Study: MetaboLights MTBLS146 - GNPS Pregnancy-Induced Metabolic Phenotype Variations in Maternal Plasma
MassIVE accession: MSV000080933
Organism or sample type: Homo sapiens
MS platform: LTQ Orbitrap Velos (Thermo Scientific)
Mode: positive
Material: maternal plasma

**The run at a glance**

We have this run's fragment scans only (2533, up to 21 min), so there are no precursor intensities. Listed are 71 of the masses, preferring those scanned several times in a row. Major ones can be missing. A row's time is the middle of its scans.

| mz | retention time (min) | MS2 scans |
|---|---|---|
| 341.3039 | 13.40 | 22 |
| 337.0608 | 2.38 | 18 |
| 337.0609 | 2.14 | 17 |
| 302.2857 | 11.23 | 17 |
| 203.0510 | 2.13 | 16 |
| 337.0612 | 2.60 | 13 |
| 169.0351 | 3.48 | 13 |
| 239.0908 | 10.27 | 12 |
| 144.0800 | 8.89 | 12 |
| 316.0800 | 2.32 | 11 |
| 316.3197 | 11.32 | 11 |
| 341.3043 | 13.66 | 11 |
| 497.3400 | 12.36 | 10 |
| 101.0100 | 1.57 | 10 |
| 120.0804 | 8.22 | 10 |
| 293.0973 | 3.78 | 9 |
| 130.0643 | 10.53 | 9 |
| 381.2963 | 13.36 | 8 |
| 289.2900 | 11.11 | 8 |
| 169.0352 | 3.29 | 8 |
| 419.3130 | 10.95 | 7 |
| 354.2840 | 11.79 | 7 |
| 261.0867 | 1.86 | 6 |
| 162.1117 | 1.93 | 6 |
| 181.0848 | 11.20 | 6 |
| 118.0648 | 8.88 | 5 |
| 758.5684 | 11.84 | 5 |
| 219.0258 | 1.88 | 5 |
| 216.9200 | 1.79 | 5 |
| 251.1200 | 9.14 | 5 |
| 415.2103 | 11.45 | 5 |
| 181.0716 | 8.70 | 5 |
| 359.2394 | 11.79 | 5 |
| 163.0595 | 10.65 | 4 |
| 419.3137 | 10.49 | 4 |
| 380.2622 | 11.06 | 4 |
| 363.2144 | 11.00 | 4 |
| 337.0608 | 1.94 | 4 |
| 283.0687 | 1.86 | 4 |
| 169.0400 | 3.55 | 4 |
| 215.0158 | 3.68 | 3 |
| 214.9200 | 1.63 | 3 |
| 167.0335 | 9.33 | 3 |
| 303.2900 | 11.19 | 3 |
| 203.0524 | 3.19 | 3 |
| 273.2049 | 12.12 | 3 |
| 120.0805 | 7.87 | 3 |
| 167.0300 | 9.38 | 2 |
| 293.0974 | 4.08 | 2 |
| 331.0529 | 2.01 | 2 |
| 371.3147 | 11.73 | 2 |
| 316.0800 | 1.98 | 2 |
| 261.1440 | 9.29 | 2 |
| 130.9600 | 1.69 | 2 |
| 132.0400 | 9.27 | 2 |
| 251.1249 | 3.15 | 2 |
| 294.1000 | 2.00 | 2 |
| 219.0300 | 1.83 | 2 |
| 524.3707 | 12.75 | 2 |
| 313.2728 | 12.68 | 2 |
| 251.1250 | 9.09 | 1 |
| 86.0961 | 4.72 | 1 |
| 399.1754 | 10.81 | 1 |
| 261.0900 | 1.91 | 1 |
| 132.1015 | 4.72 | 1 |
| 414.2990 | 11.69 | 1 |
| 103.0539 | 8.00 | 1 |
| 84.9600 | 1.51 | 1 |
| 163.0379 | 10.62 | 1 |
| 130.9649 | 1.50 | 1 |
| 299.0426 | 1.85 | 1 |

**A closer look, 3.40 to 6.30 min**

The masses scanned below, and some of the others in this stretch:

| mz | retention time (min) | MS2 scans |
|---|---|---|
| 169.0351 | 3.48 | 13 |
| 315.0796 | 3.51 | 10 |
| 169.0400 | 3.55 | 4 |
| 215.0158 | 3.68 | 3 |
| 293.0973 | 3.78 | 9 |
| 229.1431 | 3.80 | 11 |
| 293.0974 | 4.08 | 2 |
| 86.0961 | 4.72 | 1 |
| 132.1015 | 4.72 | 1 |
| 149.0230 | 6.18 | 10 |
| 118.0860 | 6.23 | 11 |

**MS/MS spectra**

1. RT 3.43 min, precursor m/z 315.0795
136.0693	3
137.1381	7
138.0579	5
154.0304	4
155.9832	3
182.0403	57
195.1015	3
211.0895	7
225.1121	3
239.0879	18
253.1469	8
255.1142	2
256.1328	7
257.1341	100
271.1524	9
Tentative composition C10H16N2NaO8+. Much of the strong signal is not assigned to this ion.

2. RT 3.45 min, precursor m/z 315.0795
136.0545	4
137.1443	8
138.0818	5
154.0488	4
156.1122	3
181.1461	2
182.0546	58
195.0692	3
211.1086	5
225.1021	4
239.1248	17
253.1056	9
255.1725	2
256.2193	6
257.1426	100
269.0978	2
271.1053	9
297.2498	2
Tentative composition C10H16N2NaO8+. This scan alone may not settle the call. Much of the strong signal is not assigned to this ion.

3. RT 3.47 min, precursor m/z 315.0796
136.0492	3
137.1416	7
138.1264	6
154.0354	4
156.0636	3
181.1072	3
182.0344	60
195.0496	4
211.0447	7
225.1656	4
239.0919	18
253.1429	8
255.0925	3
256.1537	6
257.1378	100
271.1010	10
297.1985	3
Tentative composition C10H16N2NaO8+. This scan alone may not settle the call. Much of the strong signal is not assigned to this ion.

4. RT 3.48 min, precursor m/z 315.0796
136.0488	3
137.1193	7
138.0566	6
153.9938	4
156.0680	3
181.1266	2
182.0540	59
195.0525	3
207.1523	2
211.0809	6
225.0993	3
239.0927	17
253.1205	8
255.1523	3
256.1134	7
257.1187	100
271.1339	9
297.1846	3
Tentative composition C10H16N2NaO8+. This scan alone may not settle the call. Much of the strong signal is not assigned to this ion.

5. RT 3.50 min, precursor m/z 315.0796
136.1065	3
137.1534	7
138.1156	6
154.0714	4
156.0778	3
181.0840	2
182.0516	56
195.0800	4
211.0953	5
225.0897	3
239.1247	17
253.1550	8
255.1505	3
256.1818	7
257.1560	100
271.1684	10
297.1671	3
Tentative composition C10H16N2NaO8+. This scan alone may not settle the call. Much of the strong signal is not assigned to this ion.

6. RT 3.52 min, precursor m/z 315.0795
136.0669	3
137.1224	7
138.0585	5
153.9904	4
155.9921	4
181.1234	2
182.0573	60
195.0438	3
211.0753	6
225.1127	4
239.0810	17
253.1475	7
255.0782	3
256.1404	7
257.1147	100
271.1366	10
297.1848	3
Tentative composition C10H16N2NaO8+. This scan alone may not settle the call. Much of the strong signal is not assigned to this ion.

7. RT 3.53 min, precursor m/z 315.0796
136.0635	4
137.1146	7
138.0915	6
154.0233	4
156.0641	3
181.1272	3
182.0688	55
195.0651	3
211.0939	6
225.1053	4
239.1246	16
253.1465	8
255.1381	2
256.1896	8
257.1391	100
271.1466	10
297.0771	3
Ion formula C10H16N2NaO8+; adduct and structure open. This scan alone may not settle the call. Much of the strong signal is not assigned to this ion.

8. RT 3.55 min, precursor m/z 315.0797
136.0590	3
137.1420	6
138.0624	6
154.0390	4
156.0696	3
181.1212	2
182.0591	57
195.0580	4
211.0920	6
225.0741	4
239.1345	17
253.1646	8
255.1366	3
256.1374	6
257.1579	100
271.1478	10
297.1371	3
Tentative composition C10H16N2NaO8+. This scan alone may not settle the call. Much of the strong signal is not assigned to this ion.

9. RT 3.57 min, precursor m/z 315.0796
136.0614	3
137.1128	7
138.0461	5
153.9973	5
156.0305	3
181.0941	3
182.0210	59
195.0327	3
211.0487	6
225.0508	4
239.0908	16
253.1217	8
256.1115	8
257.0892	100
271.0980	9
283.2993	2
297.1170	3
[M+Na]+ of C10H16N2O8, probably EDTA, O=C(O)CN(CCN(CC(=O)O)CC(=O)O)CC(=O)O. This scan alone may not settle the call.
Candidates for C10H16N2O8 [M+Na]+, with the chance of each:
  EDTA, O=C(O)CN(CCN(CC(=O)O)CC(=O)O)CC(=O)O 0.82
  none of these 0.18
Peak assignments:
  153.9973 C2H4NO7+

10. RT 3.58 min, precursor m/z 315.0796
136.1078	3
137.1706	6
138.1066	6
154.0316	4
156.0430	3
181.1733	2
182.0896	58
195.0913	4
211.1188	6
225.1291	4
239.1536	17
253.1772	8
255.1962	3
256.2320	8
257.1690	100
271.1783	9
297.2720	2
Ion formula C10H16N2NaO8+; adduct and structure open. This scan alone may not settle the call. Much of the strong signal is not assigned to this ion.

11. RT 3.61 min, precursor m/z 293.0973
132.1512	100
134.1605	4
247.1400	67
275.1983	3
Tentative composition C10H17N2O8+. Another ion of the same compound would help confirm this. Much of the strong signal is not assigned to this ion.

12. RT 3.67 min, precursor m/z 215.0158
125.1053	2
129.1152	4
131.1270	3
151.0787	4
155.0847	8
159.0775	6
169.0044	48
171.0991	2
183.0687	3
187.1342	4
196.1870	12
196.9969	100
Tentative composition C6H8NaO7+. This scan alone may not settle the call. Much of the strong signal is not assigned to this ion.

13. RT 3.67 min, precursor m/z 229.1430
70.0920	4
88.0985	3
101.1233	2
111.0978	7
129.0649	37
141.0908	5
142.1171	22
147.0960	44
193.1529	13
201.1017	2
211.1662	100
Tentative composition C12H21O4+. This scan alone may not settle the call. Much of the strong signal is not assigned to this ion.

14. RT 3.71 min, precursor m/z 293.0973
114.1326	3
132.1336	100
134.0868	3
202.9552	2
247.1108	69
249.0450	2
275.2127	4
Reads as metal adduct ion. This scan alone may not settle the call.

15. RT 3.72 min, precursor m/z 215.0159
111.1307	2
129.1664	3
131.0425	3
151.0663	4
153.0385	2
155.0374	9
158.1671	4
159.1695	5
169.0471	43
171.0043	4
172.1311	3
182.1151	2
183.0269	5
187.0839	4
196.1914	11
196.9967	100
Tentative composition C6H8NaO7+. This scan alone may not settle the call. Much of the strong signal is not assigned to this ion.

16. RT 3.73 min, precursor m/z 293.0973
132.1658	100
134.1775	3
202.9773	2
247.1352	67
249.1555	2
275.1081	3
Reads as metal adduct ion. This scan alone may not settle the call.

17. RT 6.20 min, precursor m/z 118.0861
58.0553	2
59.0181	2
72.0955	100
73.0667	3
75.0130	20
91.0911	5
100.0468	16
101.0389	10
Tentative composition C5H12NO2+. Much of the strong signal is not assigned to this ion.

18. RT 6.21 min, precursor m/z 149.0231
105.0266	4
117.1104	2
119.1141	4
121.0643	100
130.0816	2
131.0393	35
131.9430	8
Tentative composition C8H5O3+. This scan alone may not settle the call. Much of the strong signal is not assigned to this ion.

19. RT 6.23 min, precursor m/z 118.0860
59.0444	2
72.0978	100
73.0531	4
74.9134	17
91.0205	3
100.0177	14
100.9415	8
Tentative composition C5H12NO2+. This scan alone may not settle the call. Much of the strong signal is not assigned to this ion.

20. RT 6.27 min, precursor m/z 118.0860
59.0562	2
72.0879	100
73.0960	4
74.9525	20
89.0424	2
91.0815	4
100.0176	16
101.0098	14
Tentative composition C5H12NO2+. Much of the strong signal is not assigned to this ion.

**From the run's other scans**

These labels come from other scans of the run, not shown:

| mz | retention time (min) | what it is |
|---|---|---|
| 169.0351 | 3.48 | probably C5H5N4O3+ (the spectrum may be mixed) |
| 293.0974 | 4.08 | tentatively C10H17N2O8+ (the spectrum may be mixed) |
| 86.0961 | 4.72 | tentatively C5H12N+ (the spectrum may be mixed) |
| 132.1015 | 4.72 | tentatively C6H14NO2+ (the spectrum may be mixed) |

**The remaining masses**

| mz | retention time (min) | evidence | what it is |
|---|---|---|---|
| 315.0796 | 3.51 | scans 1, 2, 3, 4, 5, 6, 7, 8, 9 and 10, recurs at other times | likely EDTA, C10H16N2O8 [M+Na]+, usually a lab contaminant (perhaps background, or a peak's tail) |
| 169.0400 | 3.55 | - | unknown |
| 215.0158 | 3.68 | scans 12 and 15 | tentatively C6H8NaO7+ (the spectrum may be mixed) |
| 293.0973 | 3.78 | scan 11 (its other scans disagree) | tentatively C10H17N2O8+ (the spectrum may be mixed) |
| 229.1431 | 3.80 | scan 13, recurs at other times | tentatively C12H21O4+ (the spectrum may be mixed) (perhaps background, or a peak's tail) |
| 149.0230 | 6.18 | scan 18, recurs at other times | tentatively C8H5O3+ (the spectrum may be mixed) (perhaps background, or a peak's tail) |
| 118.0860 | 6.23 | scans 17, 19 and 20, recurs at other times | tentatively C5H12NO2+ (the spectrum may be mixed) (perhaps background, or a peak's tail) |